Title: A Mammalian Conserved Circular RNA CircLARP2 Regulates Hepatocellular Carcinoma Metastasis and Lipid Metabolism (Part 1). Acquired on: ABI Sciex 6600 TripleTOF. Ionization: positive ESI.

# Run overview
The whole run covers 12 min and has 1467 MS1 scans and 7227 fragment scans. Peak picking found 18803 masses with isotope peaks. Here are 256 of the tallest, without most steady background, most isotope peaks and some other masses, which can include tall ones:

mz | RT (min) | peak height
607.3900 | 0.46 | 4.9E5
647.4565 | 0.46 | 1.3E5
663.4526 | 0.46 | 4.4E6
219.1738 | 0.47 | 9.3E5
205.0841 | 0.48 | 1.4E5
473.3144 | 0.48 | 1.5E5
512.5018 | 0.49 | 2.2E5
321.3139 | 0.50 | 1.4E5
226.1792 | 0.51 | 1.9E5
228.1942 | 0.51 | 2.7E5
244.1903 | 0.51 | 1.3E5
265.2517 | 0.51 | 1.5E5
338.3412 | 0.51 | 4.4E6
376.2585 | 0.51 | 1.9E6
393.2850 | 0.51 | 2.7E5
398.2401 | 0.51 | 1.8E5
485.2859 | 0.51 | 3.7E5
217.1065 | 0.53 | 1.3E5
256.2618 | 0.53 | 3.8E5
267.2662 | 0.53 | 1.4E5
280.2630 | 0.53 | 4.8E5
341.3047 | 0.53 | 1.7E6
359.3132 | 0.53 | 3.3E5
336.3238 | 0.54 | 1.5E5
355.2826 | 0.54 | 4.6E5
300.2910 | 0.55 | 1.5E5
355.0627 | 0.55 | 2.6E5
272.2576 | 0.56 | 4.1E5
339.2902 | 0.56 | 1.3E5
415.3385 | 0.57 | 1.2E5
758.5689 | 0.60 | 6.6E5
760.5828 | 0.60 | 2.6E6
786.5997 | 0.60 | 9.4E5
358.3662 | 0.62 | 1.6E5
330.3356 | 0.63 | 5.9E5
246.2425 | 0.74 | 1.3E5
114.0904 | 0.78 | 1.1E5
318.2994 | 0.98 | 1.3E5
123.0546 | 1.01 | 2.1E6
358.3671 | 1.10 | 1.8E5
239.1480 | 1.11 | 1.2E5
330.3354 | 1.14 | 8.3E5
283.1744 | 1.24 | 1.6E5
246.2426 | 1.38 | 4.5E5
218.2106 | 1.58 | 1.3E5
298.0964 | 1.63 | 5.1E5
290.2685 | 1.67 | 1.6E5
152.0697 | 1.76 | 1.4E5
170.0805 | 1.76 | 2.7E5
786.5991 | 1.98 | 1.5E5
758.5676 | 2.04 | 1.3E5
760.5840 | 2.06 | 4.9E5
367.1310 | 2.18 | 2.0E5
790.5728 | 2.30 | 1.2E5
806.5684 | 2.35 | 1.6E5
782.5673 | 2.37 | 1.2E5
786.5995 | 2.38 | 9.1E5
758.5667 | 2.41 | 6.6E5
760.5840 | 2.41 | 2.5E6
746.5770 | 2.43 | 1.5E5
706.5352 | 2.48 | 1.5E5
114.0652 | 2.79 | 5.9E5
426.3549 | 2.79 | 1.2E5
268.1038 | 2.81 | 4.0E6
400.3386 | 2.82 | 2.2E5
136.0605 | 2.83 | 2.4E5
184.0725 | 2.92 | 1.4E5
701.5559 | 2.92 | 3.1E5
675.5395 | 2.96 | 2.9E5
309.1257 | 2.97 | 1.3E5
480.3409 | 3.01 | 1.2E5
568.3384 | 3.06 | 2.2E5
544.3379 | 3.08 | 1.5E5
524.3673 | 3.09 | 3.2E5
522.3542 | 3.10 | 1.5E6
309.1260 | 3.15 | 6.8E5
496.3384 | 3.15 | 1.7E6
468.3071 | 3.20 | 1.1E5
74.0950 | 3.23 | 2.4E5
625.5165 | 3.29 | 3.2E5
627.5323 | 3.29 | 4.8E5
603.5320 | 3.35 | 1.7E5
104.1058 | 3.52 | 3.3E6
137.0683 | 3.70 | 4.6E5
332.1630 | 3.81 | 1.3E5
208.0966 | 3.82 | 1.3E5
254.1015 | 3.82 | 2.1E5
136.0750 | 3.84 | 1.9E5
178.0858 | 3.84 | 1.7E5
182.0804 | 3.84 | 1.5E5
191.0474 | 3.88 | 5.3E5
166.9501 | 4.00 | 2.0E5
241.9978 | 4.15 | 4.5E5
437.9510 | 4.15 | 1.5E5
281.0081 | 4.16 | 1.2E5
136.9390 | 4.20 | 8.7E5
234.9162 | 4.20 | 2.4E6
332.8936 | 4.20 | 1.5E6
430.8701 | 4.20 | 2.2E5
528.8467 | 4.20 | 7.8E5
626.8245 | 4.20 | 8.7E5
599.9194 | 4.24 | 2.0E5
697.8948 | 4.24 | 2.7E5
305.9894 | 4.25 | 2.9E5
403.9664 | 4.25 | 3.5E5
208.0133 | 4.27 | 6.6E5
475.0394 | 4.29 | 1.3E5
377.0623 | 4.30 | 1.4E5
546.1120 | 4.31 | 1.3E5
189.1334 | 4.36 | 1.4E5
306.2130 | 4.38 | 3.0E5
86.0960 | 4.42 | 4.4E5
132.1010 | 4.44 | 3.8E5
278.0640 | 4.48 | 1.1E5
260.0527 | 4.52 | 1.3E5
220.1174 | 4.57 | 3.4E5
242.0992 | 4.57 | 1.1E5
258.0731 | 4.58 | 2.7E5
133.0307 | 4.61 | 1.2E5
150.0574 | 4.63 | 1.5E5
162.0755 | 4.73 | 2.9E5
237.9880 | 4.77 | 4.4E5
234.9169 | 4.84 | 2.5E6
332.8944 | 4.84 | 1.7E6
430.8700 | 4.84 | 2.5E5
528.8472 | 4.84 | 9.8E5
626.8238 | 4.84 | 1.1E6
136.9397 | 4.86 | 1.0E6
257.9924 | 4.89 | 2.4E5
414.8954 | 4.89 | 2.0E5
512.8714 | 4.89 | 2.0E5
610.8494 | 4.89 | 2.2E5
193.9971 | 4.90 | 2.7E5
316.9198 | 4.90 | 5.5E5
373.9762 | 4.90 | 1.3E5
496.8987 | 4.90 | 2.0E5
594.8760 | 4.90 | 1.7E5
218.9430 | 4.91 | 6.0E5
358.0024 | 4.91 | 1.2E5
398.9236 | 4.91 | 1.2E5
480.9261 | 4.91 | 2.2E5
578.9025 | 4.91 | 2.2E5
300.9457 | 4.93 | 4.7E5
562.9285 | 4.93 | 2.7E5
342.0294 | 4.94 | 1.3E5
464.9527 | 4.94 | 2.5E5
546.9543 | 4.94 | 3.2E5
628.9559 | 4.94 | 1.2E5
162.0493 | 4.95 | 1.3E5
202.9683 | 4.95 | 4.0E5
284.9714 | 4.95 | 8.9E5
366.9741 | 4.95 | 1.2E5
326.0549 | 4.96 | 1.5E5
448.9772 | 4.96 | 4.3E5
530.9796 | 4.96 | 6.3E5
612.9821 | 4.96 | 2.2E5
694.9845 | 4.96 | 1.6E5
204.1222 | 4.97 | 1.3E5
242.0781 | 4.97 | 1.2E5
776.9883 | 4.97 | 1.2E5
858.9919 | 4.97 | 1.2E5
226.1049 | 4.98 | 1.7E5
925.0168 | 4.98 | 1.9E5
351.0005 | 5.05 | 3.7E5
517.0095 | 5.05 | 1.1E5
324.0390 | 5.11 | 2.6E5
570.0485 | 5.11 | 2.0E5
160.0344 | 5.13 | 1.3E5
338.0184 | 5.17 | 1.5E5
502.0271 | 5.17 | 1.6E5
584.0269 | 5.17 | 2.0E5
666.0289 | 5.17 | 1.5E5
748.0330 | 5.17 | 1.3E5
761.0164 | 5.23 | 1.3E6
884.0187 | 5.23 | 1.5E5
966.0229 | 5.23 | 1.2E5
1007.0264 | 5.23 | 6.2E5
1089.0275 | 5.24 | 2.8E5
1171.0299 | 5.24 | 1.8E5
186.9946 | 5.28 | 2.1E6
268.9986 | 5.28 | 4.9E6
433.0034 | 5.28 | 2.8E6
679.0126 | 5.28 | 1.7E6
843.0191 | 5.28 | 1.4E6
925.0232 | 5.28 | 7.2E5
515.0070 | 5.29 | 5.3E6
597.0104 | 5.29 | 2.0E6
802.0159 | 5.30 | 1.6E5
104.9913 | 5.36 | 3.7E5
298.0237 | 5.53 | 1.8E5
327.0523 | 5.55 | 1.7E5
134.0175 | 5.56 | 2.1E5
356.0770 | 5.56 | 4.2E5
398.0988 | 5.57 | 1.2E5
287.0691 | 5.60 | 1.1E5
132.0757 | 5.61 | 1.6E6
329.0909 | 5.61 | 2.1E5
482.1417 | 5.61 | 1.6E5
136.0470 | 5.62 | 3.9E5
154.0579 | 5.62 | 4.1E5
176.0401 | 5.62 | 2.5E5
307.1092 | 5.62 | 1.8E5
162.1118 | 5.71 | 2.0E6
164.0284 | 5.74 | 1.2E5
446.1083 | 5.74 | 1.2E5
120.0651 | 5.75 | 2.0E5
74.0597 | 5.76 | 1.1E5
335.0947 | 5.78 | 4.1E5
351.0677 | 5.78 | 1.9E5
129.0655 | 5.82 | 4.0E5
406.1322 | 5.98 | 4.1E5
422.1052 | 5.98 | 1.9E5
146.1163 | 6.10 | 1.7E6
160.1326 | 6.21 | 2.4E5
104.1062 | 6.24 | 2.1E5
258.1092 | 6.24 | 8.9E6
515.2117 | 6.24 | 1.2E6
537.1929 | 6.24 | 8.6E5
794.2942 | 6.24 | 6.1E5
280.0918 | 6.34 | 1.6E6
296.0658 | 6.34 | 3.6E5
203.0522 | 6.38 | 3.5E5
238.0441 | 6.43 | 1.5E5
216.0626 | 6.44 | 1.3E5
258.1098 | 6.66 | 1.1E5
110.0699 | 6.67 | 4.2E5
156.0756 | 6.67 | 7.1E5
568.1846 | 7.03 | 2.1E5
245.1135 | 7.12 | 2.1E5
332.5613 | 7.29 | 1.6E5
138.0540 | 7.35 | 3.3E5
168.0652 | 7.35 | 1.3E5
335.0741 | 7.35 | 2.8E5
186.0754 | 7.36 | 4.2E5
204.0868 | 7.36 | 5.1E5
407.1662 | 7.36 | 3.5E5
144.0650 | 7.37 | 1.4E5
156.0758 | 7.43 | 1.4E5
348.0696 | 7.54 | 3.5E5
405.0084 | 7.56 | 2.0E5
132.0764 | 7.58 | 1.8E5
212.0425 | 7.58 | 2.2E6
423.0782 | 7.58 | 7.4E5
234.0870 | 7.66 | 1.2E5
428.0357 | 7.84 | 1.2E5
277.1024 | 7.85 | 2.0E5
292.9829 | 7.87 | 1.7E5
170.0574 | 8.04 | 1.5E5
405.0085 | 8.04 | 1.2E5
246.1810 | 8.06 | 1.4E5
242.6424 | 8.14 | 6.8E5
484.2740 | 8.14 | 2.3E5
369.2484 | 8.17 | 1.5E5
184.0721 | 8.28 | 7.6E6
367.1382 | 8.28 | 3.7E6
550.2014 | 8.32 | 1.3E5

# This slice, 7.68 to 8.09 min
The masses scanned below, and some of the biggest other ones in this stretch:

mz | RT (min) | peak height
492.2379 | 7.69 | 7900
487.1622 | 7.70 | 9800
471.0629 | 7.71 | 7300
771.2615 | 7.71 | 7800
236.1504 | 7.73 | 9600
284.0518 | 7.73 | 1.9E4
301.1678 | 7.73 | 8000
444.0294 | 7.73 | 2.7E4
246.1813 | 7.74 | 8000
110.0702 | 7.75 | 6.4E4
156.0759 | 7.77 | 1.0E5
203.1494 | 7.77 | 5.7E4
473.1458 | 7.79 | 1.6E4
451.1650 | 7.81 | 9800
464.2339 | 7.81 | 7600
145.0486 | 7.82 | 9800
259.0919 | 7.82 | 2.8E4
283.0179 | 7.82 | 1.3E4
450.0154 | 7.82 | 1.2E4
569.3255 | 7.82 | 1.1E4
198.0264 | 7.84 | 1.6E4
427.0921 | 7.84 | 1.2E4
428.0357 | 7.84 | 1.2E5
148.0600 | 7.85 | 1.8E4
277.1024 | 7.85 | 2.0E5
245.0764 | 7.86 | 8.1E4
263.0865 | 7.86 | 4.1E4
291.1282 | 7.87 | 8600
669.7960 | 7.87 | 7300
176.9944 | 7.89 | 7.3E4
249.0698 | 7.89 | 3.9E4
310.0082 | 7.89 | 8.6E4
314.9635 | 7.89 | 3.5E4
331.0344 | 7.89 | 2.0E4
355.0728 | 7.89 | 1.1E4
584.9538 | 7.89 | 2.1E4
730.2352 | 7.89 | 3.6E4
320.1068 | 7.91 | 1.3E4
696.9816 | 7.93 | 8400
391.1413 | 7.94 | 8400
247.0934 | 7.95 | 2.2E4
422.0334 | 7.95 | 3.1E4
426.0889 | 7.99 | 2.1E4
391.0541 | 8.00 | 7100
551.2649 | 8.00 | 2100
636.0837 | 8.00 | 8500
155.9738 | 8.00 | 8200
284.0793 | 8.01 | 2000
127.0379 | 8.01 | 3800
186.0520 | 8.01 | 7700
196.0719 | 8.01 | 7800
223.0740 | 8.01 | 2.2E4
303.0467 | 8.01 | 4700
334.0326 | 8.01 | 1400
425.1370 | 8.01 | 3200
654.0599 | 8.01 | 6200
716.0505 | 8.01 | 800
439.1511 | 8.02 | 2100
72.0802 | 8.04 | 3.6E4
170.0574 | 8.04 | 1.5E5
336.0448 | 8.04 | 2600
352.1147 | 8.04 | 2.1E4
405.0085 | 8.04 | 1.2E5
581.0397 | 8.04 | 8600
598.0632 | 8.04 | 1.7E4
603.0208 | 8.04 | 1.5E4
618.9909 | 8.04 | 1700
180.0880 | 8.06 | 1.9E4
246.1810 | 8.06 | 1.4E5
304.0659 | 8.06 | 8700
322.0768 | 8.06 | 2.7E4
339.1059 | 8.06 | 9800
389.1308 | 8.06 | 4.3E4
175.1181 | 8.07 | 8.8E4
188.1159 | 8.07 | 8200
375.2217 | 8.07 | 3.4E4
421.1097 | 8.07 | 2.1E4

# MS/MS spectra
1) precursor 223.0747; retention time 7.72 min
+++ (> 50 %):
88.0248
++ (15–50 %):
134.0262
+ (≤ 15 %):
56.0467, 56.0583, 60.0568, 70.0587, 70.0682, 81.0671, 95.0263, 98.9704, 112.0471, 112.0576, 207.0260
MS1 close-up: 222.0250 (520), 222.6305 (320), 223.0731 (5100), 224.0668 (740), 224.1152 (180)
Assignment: Tentative composition C7H15N2O4S+. This spectrum alone may not be enough to confirm it. Much of the strong signal is not assigned to this ion.

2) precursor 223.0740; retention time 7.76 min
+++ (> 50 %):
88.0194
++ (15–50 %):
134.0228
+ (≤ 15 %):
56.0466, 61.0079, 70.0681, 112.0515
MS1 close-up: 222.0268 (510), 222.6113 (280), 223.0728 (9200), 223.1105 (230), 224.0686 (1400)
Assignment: Tentative composition C7H15N2O4S+. This spectrum alone may not be enough to confirm it.

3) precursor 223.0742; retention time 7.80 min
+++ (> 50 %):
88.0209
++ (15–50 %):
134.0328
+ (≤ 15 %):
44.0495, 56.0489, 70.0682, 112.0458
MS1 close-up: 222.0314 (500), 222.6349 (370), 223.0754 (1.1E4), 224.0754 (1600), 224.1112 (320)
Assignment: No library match. Ranked ion formulas (unconfirmed): C7H15N2O4S+ 0.74. If right, neutral C7H14N2O4S, [M+H]+. Under C7H15N2O4S+: fragment formulas: 88.0209 C3H6NS+, 56.0489 C3H6N+.

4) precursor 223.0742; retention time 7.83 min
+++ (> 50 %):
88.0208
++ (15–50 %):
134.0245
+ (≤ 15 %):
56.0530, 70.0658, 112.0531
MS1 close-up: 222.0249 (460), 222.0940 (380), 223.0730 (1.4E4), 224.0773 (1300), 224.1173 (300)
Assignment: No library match. Ranked ion formulas (unconfirmed): C7H15N2O4S+ 0.36.

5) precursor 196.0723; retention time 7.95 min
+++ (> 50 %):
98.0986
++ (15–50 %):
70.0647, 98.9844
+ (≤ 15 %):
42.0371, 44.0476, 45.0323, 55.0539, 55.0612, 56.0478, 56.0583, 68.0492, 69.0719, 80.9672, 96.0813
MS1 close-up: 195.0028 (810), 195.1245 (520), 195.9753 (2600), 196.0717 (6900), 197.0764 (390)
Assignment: Tentative composition C6H15NO4P+. A better scan would help confirm this. Much of the strong signal is not assigned to this ion.

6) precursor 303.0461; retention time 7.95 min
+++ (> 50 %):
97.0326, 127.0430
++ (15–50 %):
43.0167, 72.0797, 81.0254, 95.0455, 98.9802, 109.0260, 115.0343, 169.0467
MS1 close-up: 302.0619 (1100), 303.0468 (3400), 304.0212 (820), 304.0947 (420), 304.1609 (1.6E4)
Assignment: Tentative composition C8H16O10P+. A better scan would help confirm this. Much of the strong signal is not assigned to this ion.

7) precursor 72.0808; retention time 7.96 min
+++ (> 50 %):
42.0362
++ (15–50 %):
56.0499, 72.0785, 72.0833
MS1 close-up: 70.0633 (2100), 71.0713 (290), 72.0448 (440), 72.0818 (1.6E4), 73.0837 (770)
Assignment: The ion is C4H10N+. A better scan would help confirm this.

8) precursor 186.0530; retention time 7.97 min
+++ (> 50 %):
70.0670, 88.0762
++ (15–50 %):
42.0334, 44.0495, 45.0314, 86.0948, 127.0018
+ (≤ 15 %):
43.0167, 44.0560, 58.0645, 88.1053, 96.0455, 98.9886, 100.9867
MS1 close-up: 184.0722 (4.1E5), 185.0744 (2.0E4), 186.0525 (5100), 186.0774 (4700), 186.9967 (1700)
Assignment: The ion is C4H13NO5P+. Much of the strong signal is not assigned to this ion. The spectrum may be mixed.

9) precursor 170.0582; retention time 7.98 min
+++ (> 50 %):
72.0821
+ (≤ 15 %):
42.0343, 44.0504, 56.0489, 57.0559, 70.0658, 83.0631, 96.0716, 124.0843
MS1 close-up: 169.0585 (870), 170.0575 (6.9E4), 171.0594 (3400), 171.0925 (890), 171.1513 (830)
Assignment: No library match. Formula: undetermined. Losses from the precursor: H3PO4 to 72.0821. By mass alone: 70.0658 C4H8N+, 44.0504 C2H6N+, 42.0343 C2H4N+.

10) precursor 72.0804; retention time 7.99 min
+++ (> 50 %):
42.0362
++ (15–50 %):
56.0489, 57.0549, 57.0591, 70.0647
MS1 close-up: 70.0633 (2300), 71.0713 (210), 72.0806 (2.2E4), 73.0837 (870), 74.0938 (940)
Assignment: The ion is C4H10N+. May be an in-source fragment. Much of the strong signal is not assigned to this ion.

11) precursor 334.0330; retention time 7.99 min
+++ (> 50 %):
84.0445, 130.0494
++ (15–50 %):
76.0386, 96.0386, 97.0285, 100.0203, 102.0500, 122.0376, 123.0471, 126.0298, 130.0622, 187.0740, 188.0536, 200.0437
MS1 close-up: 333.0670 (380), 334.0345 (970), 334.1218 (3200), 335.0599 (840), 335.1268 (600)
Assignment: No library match. Ranked ion formulas (unconfirmed): C10H12N3O8S+ 0.44. By mass alone: 130.0494 C5H8NO3+, 84.0445 C4H6NO+, 76.0386 C2H6NO2+. Possible markers: 84.0445 (glutamate or glutamine fragment). The spectrum may be mixed.

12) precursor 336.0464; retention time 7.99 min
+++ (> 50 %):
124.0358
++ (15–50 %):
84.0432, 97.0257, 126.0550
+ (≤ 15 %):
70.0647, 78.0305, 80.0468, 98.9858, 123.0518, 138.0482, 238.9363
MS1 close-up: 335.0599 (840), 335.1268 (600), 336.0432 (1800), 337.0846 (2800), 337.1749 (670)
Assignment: Likely nicotinate mononucleotide, O=C([O-])c1ccc[n+](C2OC(COP(=O)(O)O)C(O)C2O)c1 (C11H14NO9P, [M+H]+). Class: Pyrimidine nucleotides.
Possible structures for C11H14NO9P [M+H]+ (probability): nicotinate mononucleotide, O=C([O-])c1ccc[n+](C2OC(COP(=O)(O)O)C(O)C2O)c1 (84%) | O=C(O)c1cccc[n+]1C1OC(COP(=O)([O-])O)C(O)C1O (5%) | O=C(OC1OC(COP(=O)(O)O)C(O)C1O)c1cccnc1 (5%) | none of these (6%)
Peak formulas, by exact mass: 70.0647 = C4H8N+ | 84.0432 = C4H6NO+ | 126.0550 = C6H8NO2+

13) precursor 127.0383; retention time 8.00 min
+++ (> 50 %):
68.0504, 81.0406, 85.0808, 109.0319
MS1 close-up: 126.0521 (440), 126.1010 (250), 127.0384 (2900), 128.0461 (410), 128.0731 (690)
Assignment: Tentative composition C6H7O3+. Much of the strong signal is not assigned to this ion.

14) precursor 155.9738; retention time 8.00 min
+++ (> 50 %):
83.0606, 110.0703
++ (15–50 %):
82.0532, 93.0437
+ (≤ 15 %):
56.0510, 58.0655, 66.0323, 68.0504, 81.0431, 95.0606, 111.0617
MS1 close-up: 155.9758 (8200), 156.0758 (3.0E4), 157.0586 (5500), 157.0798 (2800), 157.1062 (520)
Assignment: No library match. Formula: undetermined. The spectrum may be mixed.

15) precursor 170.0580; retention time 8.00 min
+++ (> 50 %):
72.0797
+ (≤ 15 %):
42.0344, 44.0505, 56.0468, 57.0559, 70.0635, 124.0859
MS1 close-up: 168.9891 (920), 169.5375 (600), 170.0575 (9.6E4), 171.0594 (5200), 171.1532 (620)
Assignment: Likely Demanyl phosphate, CN(C)CCOP(=O)(O)O (C4H12NO4P, [M+H]+). Class: Organic phosphoric acids and derivatives.
Possible structures for C4H12NO4P [M+H]+ (probability): Demanyl phosphate, CN(C)CCOP(=O)(O)O (79%) | none of these (21%)
Peak formulas, by exact mass: 42.0344 = C2H4N+ | 44.0505 = C2H6N+ | 72.0797 = C4H10N+ (*CCN(C)C)

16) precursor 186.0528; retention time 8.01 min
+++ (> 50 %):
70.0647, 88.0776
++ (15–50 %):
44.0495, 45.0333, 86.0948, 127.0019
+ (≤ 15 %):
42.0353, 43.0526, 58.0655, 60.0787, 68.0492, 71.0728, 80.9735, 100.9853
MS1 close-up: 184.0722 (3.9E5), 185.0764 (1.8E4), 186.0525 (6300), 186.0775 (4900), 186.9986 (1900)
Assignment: The ion is C4H13NO5P+. Class: Organic phosphoric acids and derivatives. The spectrum may be mixed.
Peak formulas, by exact mass: 44.0495 = C2H6N+ | 45.0333 = C2H5O+ | 58.0655 = C3H8N+ | 68.0492 = C4H6N+ | 70.0647 = C4H8N+ | 80.9735 = H2O3P+

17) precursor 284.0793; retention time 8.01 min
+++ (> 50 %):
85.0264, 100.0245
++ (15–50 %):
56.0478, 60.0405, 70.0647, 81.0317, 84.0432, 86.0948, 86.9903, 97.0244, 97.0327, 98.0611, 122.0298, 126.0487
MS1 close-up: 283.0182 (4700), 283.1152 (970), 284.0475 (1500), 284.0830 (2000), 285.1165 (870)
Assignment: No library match. Formula: undetermined. By mass alone: 98.0611 C5H8NO+, 70.0647 C4H8N+. Possible markers: 70.0647 (proline immonium).

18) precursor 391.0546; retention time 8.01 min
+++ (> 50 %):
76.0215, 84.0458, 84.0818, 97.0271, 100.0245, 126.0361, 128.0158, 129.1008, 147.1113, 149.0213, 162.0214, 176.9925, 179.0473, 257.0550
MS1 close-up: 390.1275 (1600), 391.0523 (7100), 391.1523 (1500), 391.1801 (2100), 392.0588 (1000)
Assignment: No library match. Formula: undetermined. By mass alone: 147.1113 C6H15N2O2+, 84.0818 C5H10N+. Possible markers: 84.0818 (lysine or pipecolate immonium).

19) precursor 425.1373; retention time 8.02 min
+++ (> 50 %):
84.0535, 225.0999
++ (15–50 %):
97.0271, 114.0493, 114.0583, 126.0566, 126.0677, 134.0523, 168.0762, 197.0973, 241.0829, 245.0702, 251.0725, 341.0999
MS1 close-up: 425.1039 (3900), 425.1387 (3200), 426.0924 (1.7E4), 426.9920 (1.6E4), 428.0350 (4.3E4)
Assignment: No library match. Formula: undetermined. The spectrum may be mixed.

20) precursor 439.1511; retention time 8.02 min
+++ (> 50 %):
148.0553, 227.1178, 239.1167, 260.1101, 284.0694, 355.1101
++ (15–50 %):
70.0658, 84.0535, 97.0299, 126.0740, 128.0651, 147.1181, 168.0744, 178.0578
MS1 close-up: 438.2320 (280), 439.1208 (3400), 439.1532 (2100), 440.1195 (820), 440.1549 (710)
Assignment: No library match. Ranked ion formulas (unconfirmed): C24H24FN2O3S+ 0.50. If right, neutral C24H23FN2O3S, [M+H]+. Under C24H24FN2O3S+: assigned ions: 148.0553 C9H7FN+, 147.1181 C8H16FO+, 97.0299 C2H6FO3+, 70.0658 C4H8N+. The spectrum may be mixed.

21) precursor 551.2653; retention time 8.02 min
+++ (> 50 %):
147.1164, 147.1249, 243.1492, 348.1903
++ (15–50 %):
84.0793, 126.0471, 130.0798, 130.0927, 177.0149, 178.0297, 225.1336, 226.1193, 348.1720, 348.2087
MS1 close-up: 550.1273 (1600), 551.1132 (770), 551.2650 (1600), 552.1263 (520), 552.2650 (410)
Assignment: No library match. Formula: undetermined. By mass alone: 147.1249 C5H15N4O+, 147.1164 C11H15+. The spectrum may be mixed.

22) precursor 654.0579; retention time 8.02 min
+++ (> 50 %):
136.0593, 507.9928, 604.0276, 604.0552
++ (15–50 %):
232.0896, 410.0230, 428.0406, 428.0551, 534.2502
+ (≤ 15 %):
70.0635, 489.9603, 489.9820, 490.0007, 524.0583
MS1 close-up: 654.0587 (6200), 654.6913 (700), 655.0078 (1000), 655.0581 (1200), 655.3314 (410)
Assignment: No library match. Ranked ion formulas (unconfirmed): C29H22NO13P2+ 0.15.

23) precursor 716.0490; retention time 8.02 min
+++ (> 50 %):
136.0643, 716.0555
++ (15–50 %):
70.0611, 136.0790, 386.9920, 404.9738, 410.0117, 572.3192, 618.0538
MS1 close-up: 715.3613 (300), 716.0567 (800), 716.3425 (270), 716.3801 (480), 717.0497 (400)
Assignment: [M+H]+ of C24H24N5O15P3; best candidate, uncertain: 3'-O-(4-Benzoyl)benzoyl ATP, Nc1ncnc2c1ncn2C1OC(COP(=O)(O)OP(=O)(O)OP(=O)(O)O)C(OC(=O)c2ccc(C(=O)c3ccccc3)cc2)C1O.

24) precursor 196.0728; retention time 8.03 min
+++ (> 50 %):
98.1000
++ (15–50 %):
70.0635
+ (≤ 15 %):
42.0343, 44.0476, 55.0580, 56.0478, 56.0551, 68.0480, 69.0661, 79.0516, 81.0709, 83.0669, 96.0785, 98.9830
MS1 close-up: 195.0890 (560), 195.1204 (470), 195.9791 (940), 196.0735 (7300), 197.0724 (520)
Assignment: Tentative composition C6H15NO4P+. This spectrum alone may not be enough to confirm it. Much of the strong signal is not assigned to this ion.

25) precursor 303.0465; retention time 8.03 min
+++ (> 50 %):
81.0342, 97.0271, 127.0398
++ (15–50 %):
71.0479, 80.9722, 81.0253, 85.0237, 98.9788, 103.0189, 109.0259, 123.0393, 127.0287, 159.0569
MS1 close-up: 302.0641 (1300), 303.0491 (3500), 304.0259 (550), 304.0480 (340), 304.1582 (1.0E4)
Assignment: Tentative composition C8H16O10P+. A better scan would help confirm this.
Possible structures for C8H15O10P [M+H]+ (probability): O=CCOC1OC(COP(=O)(O)O)C(O)C(O)C1O (4%) | COC1(C(=O)O)CC(O)C(O)C(COP(=O)(O)O)O1 (4%) | O=C(O)CC1OC(COP(=O)(O)O)C(O)C(O)C1O (3%) | none of these (89%)
Peak formulas, by exact mass: 71.0479 = C4H7O+ | 80.9722 = H2O3P+ | 81.0342 = C5H5O+ | 97.0271 = C5H5O2+ | 127.0398 = C6H7O3+

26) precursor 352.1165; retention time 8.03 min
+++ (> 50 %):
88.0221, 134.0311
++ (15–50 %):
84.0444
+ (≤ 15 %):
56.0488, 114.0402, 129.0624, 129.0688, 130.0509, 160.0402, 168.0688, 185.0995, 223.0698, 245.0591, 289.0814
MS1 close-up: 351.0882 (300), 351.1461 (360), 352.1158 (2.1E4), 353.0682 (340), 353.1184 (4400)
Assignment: Ion C12H22N3O7S+, likely [M+H]+ of C12H21N3O7S; structure open. Class: Carboxylic acids and derivatives.
Possible structures for C12H21N3O7S [M+H]+ (probability): NC(CCC(=O)NC(CCSCC(N)C(=O)O)C(=O)O)C(=O)O (in silico) (9%) | NC(CCSCC(NC(=O)CCC(N)C(=O)O)C(=O)O)C(=O)O (in silico) (5%) | none of these (86%)
Peak formulas, by exact mass: 56.0488 = C3H6N+ | 84.0444 = C4H6NO+ | 88.0221 = C3H6NS+ | 130.0509 = C5H8NO3+ | 160.0402 = C9H6NO2+ | 168.0688 = C5H14NO3S+ | 185.0995 = C10H17OS+ | 223.0698 = C10H11N2O4+ | 245.0591 = C9H13N2O4S+

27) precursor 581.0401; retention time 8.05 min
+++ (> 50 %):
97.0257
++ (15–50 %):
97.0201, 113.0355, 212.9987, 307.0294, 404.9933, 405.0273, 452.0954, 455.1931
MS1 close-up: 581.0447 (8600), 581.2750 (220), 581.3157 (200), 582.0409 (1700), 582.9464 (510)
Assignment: The ion is C15H23N2O18P2+.

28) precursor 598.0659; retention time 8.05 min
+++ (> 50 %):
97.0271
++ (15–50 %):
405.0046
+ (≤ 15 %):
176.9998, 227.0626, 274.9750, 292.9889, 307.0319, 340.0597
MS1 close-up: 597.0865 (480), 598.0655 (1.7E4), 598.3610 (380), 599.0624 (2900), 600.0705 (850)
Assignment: Ion C15H26N3O18P2+, likely [M+NH4]+ of C15H22N2O18P2; structure open. Class: Pyrimidine nucleotides.

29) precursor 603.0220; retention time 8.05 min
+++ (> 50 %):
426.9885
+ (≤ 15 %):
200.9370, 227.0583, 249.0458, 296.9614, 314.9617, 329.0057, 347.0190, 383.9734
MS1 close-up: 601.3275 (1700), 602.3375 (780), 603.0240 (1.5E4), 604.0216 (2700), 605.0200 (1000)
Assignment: Elutes with scan 28, and the two masses fit one molecule, C15H22N2O18P2, as [M+NH4]+ there and [M+Na]+ here. Tentatively Uridine 5'-diphosphoglucuronic acid, O=C(O)C1OC(OP(=O)(O)OP(=O)(O)OCC2OC(n3ccc(=O)[nH]c3=O)C(O)C2O)C(O)C(O)C1O or a related isomer (C15H22N2O18P2, [M+Na]+). Class: Pyrimidine nucleotides.

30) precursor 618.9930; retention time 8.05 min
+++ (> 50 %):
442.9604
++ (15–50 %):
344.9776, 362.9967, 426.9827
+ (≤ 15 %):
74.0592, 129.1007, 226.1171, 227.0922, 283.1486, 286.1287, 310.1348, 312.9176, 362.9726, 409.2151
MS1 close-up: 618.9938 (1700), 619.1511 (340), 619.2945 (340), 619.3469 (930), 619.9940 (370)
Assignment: Elutes with scan 29, and together they fit one molecule, C15H22N2O18P2, as [M+Na]+ there and [M+K]+ here. Without that clue: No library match. Formula: undetermined. Losses from the precursor: C6H8O6 to 442.9604. By mass alone: 74.0592 C3H8NO+. The spectrum may be mixed.

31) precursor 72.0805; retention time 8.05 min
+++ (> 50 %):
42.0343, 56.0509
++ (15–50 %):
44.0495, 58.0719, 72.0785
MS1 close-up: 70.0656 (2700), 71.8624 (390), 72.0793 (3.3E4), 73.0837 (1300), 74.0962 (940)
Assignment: Elutes with scan 15, whose fragments include this mass, so it may be a piece formed before the scan. From this scan alone: The ion is C4H10N+. May be an in-source fragment.
Peak formulas, by exact mass: 42.0343 = C2H4N+ | 44.0495 = C2H6N+

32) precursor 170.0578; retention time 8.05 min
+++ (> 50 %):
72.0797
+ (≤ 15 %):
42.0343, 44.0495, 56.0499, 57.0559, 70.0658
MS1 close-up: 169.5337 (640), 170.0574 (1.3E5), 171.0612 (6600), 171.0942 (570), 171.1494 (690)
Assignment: Likely Demanyl phosphate, CN(C)CCOP(=O)(O)O (C4H12NO4P, [M+H]+). Class: Organic phosphoric acids and derivatives.
Possible structures for C4H12NO4P [M+H]+ (probability): Demanyl phosphate, CN(C)CCOP(=O)(O)O (79%) | none of these (21%)
Peak formulas, by exact mass: 42.0343 = C2H4N+ | 44.0495 = C2H6N+ | 70.0658 = C4H8N+ | 72.0797 = C4H10N+ (*CCN(C)C)

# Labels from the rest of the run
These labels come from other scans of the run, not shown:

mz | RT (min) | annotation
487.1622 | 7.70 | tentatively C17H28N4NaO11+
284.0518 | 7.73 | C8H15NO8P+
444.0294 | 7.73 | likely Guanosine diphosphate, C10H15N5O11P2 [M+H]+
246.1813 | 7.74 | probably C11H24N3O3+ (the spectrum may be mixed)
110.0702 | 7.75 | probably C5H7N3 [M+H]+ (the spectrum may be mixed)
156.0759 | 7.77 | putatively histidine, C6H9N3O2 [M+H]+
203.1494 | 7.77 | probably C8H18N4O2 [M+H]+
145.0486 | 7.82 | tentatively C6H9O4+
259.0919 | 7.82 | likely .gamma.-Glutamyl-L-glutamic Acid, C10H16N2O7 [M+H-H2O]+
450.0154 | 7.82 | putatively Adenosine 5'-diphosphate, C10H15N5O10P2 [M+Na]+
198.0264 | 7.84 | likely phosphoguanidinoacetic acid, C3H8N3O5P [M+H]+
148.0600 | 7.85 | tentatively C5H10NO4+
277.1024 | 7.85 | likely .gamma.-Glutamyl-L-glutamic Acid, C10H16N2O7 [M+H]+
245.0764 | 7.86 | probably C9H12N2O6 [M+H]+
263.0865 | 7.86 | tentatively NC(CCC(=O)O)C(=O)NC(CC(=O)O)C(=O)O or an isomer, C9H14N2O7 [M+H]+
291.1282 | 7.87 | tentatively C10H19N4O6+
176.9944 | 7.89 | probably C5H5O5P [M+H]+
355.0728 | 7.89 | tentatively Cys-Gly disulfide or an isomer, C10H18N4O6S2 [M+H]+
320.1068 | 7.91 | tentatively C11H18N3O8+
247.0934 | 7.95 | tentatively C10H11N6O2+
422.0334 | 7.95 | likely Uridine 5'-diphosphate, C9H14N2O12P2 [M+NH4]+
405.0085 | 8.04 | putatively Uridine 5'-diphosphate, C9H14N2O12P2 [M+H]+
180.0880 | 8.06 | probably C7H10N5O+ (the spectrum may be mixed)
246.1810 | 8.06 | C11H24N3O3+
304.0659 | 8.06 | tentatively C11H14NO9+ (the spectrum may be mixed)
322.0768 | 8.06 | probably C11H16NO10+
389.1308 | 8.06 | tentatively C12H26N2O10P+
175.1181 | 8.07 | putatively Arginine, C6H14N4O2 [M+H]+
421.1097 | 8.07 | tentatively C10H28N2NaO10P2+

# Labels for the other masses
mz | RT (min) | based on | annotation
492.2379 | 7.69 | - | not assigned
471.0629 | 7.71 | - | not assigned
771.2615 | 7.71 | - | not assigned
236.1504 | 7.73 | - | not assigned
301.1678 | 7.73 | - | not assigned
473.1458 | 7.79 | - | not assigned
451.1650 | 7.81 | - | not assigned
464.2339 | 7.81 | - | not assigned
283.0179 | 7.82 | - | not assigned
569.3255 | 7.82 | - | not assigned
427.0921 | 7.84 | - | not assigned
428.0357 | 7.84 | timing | probably [M+H]+ of the molecule that gives 450.0154 (putatively Adenosine 5'-diphosphate)
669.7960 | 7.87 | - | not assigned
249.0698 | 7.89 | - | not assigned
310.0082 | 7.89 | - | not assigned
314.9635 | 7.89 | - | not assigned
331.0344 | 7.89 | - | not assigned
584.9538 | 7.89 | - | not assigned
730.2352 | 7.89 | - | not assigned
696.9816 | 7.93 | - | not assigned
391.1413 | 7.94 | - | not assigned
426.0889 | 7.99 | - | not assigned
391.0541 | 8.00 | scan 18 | not assigned
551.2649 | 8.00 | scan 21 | not assigned
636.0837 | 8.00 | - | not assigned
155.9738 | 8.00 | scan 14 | not assigned
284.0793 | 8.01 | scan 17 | not assigned
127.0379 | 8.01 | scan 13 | tentatively C6H7O3+ (the spectrum may be mixed)
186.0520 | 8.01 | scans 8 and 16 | probably C4H13NO5P+ (the spectrum may be mixed)
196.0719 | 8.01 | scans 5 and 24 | tentatively C6H15NO4P+ (the spectrum may be mixed)
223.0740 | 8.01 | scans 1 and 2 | tentatively C7H15N2O4S+ (the spectrum may be mixed)
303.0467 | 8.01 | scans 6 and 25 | tentatively C8H16O10P+ (the spectrum may be mixed)
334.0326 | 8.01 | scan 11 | not assigned
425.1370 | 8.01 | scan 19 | not assigned
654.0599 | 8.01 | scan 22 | not assigned
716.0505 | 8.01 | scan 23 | tentatively 3'-O-(4-Benzoyl)benzoyl ATP, C24H24N5O15P3 [M+H]+
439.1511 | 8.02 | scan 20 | not assigned
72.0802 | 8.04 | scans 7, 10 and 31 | probably C4H10N+
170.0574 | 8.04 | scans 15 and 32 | likely Demanyl phosphate, C4H12NO4P [M+H]+
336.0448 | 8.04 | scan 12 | likely nicotinate mononucleotide, C11H14NO9P [M+H]+
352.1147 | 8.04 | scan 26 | probably C12H21N3O7S [M+H]+
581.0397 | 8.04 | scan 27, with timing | probably [M+H]+ of the molecule that gives 603.0208 (tentatively Uridine 5'-diphosphoglucuronic acid or an isomer)
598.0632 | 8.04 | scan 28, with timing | probably [M+NH4]+ of the molecule that gives 603.0208 (tentatively Uridine 5'-diphosphoglucuronic acid or an isomer)
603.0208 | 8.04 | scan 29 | tentatively Uridine 5'-diphosphoglucuronic acid or an isomer, C15H22N2O18P2 [M+Na]+
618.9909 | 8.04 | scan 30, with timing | probably [M+K]+ of the molecule that gives 603.0208 (tentatively Uridine 5'-diphosphoglucuronic acid or an isomer)
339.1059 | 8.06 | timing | probably [2M+H]+ of the molecule that gives 170.0574 (likely Demanyl phosphate)
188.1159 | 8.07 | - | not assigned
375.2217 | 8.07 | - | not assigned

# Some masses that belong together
- At 7.82 min, 2 masses probably come from one molecule, putatively Adenosine 5'-diphosphate (C10H15N5O10P2): 450.0154 [M+Na]+ and 428.0357 [M+H]+.
- At 8.04 min, 2 masses probably come from one molecule, likely Demanyl phosphate (C4H12NO4P): 170.0574 [M+H]+ and 339.1059 [2M+H]+.
- At 8.04 min, 4 masses probably come from one molecule, tentatively Uridine 5'-diphosphoglucuronic acid or an isomer (C15H22N2O18P2): 603.0208 [M+Na]+, 581.0397 [M+H]+, 598.0632 [M+NH4]+ and 618.9909 [M+K]+.